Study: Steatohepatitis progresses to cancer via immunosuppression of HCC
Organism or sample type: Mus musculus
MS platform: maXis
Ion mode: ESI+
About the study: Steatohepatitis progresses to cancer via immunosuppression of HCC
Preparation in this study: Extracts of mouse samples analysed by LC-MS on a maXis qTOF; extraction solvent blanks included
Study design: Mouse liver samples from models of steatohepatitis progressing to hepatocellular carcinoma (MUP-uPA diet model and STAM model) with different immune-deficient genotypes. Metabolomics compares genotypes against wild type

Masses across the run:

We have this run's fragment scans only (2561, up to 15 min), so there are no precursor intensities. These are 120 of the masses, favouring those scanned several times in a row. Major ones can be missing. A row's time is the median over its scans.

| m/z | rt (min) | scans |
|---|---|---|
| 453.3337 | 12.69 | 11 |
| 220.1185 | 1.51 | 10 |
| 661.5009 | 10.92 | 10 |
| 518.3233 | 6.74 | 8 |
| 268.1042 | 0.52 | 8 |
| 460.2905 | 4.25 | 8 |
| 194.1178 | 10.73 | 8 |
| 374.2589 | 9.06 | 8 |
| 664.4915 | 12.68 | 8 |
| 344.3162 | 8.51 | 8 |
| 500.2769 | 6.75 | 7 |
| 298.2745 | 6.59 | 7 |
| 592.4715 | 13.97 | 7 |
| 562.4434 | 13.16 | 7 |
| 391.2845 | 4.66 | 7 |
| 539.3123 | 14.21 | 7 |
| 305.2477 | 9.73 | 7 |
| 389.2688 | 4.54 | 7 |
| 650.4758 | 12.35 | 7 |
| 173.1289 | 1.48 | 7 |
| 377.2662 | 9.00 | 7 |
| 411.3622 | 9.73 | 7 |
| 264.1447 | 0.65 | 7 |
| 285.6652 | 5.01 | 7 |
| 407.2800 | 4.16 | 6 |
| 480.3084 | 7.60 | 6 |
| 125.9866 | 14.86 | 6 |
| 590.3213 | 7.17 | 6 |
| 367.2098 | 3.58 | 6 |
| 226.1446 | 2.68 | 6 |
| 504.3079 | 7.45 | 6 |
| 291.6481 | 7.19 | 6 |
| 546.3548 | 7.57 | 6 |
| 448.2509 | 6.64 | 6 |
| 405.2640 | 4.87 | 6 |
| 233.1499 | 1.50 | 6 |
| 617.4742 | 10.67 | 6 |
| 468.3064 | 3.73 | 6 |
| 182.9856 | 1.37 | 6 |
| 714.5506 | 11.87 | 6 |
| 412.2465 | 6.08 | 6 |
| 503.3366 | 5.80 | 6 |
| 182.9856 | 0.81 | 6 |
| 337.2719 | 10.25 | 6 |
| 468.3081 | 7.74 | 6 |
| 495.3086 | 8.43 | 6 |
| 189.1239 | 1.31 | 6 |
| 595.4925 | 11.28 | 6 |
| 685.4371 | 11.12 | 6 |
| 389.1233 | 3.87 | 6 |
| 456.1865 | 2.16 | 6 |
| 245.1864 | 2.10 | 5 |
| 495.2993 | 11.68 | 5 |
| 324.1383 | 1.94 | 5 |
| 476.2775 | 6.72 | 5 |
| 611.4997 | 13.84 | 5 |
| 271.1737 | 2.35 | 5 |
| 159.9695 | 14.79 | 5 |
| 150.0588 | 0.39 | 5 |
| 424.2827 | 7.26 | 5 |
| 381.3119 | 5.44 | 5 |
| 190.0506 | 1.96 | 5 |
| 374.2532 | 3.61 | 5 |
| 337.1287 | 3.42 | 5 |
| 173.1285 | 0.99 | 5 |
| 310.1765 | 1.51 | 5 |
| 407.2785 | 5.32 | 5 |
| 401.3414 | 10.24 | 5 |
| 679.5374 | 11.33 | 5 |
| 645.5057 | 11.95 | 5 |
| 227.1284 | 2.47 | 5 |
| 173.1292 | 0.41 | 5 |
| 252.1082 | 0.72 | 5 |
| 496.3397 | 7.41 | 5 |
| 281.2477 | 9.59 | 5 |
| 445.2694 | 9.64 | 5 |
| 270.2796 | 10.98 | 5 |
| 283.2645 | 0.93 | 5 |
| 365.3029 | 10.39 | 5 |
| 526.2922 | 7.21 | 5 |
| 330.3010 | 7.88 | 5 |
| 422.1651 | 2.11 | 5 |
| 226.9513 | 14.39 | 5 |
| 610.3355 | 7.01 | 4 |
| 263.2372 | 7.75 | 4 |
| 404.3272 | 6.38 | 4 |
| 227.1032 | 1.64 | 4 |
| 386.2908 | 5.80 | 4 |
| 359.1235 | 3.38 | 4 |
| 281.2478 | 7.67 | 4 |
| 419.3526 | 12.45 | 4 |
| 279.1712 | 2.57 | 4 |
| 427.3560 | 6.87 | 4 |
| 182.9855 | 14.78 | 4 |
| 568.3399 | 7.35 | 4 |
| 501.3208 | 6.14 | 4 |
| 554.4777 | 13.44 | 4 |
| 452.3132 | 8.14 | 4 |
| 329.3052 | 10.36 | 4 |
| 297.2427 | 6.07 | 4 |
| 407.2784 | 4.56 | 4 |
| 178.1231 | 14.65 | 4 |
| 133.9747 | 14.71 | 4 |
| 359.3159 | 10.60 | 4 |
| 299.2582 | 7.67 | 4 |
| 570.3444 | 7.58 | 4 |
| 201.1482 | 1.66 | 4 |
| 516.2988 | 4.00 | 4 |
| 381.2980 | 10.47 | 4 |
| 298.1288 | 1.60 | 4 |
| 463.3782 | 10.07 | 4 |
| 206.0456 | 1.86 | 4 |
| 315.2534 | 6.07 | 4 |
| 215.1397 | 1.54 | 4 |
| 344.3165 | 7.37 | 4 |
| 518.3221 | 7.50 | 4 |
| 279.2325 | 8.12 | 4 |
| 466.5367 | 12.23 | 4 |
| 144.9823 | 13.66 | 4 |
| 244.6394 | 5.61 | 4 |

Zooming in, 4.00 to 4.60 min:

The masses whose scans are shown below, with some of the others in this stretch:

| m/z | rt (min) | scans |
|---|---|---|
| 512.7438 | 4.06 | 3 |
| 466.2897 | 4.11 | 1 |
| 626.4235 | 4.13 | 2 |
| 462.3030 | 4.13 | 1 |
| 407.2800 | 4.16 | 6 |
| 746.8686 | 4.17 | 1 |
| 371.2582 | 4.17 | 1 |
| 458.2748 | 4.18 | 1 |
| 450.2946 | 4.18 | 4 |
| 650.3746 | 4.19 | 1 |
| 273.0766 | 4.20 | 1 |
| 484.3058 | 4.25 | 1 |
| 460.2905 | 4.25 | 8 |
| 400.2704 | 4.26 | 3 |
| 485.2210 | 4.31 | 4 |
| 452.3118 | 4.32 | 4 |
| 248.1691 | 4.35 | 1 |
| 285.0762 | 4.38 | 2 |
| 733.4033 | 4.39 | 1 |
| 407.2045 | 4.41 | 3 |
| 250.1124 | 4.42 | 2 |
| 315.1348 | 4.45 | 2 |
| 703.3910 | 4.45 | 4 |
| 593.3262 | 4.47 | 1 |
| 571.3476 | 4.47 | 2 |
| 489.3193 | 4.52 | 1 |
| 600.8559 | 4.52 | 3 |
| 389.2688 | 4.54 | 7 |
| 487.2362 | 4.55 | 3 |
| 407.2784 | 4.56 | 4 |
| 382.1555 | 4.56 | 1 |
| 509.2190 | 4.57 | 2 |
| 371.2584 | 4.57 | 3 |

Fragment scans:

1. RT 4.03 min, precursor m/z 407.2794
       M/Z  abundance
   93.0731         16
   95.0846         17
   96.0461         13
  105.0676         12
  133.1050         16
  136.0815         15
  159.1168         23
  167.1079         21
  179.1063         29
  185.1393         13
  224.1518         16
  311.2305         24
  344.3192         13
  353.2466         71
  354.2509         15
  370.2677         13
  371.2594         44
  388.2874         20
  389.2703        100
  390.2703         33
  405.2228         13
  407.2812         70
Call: Mass differences fit H2O to 389.2703, 2 H2O to 371.2594. Ion C24H39O5+, likely [M+H]+ of C24H38O5; structure open.

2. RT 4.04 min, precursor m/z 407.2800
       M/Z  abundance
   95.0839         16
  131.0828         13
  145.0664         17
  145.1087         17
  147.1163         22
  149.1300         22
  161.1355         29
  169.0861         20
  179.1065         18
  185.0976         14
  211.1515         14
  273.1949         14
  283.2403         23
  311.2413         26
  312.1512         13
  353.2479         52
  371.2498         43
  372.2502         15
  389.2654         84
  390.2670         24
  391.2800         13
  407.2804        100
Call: Mass differences fit 3 H2O to 353.2479. Best ion formula, uncertain: C24H39O5+.

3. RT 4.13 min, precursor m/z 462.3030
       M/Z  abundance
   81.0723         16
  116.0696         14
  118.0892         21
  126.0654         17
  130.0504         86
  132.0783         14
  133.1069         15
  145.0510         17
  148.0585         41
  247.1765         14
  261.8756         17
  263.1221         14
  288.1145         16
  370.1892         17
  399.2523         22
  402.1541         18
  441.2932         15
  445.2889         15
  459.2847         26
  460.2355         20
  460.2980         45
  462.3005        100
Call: By mass alone: 130.0504 C5H8NO3+. No formula scored well. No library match.

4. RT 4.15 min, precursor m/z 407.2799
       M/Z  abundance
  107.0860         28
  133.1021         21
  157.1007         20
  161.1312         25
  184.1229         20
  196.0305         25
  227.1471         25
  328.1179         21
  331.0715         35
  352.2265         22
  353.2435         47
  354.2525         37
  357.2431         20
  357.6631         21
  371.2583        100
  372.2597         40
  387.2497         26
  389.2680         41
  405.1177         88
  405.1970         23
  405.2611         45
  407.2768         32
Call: Mass differences fit 2 H2O to 371.2583. Ion C24H39O5+, likely [M+H]+ of C24H38O5; structure open.

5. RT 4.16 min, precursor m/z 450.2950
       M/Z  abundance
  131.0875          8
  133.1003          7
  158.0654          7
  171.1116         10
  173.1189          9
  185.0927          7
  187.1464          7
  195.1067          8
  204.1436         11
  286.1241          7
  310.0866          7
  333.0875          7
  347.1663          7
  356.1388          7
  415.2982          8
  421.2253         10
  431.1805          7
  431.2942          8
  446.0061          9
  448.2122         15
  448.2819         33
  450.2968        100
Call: Best ion formula, uncertain: C24H40N3O5+. This scan alone may not settle the call.

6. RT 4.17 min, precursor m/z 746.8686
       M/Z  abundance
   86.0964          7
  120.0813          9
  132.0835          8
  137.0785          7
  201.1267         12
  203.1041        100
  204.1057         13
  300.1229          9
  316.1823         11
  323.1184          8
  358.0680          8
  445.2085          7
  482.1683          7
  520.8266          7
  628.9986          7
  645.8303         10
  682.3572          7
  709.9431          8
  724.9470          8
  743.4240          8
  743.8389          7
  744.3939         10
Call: By mass alone: 120.0813 C8H10N+, 86.0964 C5H12N+. No formula scored well. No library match.

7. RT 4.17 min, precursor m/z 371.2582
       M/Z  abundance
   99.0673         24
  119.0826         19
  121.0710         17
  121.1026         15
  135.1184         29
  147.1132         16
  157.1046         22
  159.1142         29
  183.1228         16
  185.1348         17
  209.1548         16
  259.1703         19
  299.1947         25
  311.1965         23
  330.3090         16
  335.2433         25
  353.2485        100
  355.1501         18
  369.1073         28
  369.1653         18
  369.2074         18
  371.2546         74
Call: Mass differences fit H2O to 353.2485. By mass alone: 147.1132 C6H15N2O2+. No formula scored well. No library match.

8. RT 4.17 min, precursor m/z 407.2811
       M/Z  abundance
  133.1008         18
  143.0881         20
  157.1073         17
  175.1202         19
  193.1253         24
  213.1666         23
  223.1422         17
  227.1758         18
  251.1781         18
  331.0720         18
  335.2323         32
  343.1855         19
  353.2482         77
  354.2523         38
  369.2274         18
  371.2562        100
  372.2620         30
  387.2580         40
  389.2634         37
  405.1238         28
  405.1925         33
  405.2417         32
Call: The ion is C24H39O5+. This scan alone may not settle the call. Some main peaks are unassigned, so the spectrum may be mixed.

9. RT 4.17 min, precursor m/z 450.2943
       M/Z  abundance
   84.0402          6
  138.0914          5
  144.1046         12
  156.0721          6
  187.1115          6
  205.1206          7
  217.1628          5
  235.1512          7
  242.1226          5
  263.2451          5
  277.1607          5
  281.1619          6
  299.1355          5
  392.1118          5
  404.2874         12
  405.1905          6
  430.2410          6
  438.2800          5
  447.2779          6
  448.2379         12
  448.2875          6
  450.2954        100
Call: Best ion formula, uncertain: C24H40N3O5+. This scan alone may not settle the call.

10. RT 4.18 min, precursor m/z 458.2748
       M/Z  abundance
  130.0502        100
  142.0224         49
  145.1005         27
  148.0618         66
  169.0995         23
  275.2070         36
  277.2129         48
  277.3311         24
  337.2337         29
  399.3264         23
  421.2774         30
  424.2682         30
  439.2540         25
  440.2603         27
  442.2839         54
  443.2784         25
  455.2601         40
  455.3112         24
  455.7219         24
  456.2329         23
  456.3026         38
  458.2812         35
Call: Best ion formula, uncertain: C23H40NO8+.

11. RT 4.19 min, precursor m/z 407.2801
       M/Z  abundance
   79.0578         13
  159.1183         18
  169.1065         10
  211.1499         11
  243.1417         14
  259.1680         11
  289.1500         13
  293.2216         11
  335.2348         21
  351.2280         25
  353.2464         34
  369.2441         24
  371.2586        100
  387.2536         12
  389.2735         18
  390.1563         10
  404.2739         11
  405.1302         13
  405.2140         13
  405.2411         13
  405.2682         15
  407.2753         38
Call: Mass differences fit 2 H2O to 371.2586. Best ion formula, uncertain: C24H39O5+.

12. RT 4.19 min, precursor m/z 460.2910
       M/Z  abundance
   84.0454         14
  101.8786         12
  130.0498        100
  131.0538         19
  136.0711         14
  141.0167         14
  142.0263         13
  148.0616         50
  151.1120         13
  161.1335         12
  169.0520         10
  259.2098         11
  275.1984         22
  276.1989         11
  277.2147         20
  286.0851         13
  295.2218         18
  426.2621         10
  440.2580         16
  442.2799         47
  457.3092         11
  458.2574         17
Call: Mass differences fit H2O to 442.2799. Best ion formula, uncertain: C23H42NO8+.

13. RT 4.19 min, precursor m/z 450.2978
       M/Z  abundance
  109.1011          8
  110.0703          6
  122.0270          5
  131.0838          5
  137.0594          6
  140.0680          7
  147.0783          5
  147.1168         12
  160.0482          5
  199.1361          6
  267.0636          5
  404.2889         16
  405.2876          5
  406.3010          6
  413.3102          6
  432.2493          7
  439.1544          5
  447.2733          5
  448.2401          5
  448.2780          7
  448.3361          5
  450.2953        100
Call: Best ion formula, uncertain: C24H40N3O5+. This scan alone may not settle the call.

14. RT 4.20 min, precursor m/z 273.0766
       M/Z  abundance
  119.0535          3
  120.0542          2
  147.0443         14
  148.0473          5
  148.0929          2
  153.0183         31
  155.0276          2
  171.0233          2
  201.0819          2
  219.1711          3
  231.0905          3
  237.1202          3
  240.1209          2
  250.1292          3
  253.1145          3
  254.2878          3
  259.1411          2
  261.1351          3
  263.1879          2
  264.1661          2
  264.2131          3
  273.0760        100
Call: The ion is C15H13O5+.
Ranked candidates for C15H12O5 [M+H]+:
  Naringenin chalcone, O=C(C=Cc1ccc(O)cc1)c1c(O)cc(O)cc1O (8%)
  naringenin, O=C1CC(c2ccc(O)cc2)Oc2cc(O)cc(O)c21 (5%)
  not listed (87%)

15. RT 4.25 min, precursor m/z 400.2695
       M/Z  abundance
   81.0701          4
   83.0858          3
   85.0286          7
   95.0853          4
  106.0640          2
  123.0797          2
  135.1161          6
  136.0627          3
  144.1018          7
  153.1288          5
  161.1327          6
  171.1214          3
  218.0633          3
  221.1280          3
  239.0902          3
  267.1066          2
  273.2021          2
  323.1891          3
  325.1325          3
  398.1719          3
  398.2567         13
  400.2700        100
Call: [M+H]+ of CAR 14:2;O2, C21H37NO6 (rule-based lipid annotation). Only the carbons, unsaturation and extra oxygens of the chain are known.

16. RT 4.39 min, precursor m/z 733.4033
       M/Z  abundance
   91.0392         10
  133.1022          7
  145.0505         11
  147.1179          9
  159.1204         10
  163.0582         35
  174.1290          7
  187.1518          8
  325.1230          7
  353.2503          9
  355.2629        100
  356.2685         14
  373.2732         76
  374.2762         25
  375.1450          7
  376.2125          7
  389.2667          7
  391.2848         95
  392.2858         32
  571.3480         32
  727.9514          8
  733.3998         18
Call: Best ion formula, uncertain: C36H61O15+.

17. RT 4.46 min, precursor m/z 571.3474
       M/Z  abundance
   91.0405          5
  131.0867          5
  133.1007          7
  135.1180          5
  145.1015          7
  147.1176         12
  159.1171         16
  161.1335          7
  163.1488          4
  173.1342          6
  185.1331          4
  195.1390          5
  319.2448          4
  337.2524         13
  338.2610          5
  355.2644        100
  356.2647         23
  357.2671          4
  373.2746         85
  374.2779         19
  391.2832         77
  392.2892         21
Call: Mass differences fit C6H12O6 to 391.2832. The ion is C30H51O10+. This scan alone may not settle the call.

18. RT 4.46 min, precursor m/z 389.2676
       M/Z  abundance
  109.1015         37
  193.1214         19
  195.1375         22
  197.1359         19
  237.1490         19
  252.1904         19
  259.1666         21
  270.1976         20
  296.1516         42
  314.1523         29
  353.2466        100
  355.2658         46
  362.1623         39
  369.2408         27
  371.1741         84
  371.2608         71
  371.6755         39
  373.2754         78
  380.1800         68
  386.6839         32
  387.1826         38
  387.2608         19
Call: Mass differences fit 2 H2O to 353.2466. Best ion formula, uncertain: C24H37O4+. Some main peaks are unassigned, so the spectrum may be mixed.

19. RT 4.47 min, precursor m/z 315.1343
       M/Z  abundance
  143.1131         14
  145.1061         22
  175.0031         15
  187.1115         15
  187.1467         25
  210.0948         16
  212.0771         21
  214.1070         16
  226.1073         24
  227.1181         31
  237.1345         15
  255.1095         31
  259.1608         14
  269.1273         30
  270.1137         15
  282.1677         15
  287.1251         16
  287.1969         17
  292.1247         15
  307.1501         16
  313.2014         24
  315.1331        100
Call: Mass differences fit CH3NO to 270.1137. Best ion formula, uncertain: C17H19N2O4+.

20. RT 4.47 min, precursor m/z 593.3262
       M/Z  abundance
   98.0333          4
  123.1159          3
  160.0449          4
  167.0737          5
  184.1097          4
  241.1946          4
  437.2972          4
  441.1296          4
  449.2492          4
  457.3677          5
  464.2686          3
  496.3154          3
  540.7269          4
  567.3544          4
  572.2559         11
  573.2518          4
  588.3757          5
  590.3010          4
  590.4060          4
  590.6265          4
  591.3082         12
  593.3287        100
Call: Best ion formula, uncertain: C30H50NaO10+. Another ion of the same compound would help confirm this.

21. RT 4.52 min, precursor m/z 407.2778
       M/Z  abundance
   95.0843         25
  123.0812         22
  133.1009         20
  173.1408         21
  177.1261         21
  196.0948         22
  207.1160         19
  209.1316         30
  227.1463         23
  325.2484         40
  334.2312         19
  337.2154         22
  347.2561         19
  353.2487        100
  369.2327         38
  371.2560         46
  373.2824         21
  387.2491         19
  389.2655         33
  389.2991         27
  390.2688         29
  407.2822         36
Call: Mass differences fit C2H4O2 to 347.2561. Best ion formula, uncertain: C24H39O5+.

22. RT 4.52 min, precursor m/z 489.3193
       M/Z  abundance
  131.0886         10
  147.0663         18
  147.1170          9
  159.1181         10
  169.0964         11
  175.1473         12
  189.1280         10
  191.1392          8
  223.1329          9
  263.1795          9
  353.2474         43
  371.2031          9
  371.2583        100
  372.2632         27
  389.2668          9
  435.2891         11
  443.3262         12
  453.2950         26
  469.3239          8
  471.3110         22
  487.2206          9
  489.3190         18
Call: Mass differences fit H2O to 471.3110, 3 H2O to 435.2891. Best ion formula, uncertain: C29H45O6+. This scan alone may not settle the call.

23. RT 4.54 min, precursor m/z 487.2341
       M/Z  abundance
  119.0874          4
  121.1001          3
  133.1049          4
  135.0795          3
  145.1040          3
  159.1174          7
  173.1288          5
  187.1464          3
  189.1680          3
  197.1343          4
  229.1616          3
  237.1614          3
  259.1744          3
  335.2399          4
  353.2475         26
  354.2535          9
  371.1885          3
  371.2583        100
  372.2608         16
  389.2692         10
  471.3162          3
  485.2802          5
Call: Best ion formula, uncertain: C24H39O8S+. This scan alone may not settle the call.

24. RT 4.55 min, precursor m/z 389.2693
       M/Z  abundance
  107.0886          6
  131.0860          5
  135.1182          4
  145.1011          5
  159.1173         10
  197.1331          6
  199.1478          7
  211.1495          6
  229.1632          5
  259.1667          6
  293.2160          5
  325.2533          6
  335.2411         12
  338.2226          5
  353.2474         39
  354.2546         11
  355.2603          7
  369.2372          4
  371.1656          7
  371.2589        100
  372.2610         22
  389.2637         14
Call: The ion is C24H37O4+.
Ranked candidates:
  3beta-Hydroxy-11-oxo-5beta-chol-8-en-24-oic Acid, CC(CCC(=O)O)C1CCC2C3=C(C(=O)CC21C)C1(C)CCC(O)CC1CC3 as [M+H]+ (4%)
  3,12-Diketocholanic acid, CC(CCC(=O)O)C1CCC2C3CCC4CC(=O)CCC4(C)C3CC(=O)C12C as [M+H]+ (4%)
  3beta,7alpha,12alpha-Trihydroxychol-5-en-24-oic Acid, CC(CCC(=O)O)C1CCC2C3C(O)C=C4CC(O)CCC4(C)C3CC(O)C12C as [M+H-H2O]+ (3%)
  not listed (89%)

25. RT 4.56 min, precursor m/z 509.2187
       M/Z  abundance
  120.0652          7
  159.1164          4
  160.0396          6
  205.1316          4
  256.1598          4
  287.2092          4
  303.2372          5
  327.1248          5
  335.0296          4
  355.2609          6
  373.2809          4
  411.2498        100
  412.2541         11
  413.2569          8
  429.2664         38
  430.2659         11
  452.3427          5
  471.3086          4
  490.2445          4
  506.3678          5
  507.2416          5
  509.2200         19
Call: Ion C24H38NaO8S+, likely [M+Na]+ of C24H38O8S; structure open.

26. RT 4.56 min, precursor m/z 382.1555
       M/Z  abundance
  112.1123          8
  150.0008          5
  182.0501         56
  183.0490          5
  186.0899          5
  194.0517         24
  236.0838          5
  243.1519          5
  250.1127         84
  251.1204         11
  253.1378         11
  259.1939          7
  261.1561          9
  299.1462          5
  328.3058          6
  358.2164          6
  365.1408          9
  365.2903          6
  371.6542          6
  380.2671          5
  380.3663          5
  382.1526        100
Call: Mass differences fit C5H8O4 to 250.1127. By mass alone: 112.1123 C7H14N+. No formula scored well. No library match.

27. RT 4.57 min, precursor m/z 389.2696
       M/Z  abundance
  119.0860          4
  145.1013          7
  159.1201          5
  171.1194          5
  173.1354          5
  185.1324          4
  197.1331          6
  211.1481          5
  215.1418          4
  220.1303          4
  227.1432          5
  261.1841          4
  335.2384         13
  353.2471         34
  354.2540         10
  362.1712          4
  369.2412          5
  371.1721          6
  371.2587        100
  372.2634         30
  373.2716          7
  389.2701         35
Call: The ion is C24H37O4+. Class: Steroids and steroid derivatives.
Ranked candidates:
  3beta-Hydroxy-11-oxo-5beta-chol-8-en-24-oic Acid, CC(CCC(=O)O)C1CCC2C3=C(C(=O)CC21C)C1(C)CCC(O)CC1CC3 as [M+H]+ (4%)
  3,12-Diketocholanic acid, CC(CCC(=O)O)C1CCC2C3CCC4CC(=O)CCC4(C)C3CC(=O)C12C as [M+H]+ (4%)
  3beta,7alpha,12alpha-Trihydroxychol-5-en-24-oic Acid, CC(CCC(=O)O)C1CCC2C3C(O)C=C4CC(O)CCC4(C)C3CC(O)C12C as [M+H-H2O]+ (3%)
  not listed (89%)

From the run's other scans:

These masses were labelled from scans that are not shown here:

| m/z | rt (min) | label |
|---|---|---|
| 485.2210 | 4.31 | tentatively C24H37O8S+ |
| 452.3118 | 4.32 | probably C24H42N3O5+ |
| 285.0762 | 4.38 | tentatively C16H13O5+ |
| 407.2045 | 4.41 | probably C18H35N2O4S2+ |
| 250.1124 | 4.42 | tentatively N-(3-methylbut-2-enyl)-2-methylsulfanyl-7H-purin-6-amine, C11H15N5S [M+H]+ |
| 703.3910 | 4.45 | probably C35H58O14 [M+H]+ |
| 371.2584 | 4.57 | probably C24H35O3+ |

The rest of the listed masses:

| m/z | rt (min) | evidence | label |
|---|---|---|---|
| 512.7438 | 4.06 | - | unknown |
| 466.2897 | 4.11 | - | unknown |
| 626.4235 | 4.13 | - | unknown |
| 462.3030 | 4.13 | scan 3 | unknown |
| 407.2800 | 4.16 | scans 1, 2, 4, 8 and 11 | probably C24H38O5 [M+H]+ |
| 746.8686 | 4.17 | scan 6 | unknown |
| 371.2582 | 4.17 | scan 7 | unknown |
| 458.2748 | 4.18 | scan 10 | tentatively C23H40NO8+ |
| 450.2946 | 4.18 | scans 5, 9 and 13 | tentatively C24H40N3O5+ |
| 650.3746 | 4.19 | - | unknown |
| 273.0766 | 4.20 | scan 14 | C15H13O5+ |
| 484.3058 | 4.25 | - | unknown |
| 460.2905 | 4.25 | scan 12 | tentatively C23H42NO8+ |
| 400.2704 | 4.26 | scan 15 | CAR 14:2;O2, C21H37NO6 [M+H]+ |
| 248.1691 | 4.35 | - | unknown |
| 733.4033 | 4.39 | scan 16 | tentatively C36H61O15+ |
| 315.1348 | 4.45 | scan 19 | tentatively C17H19N2O4+ |
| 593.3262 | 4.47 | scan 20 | tentatively C30H50NaO10+ |
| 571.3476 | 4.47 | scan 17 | probably C30H51O10+ |
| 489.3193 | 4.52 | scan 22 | tentatively C29H45O6+ |
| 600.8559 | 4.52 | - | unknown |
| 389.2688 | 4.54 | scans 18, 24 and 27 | tentatively C24H37O4+ (the spectrum may be mixed) |
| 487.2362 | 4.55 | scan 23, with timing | probably [M+H]+ of the molecule that gives 509.2190 (C24H38O8S) |
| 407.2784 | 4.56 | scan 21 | tentatively C24H39O5+ |
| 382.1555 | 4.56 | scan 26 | unknown |
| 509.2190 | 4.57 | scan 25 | probably C24H38O8S [M+Na]+ |

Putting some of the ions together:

- At 4.57 min, 2 masses probably come from one molecule, C24H38O8S: 509.2190 [M+Na]+ and 487.2362 [M+H]+.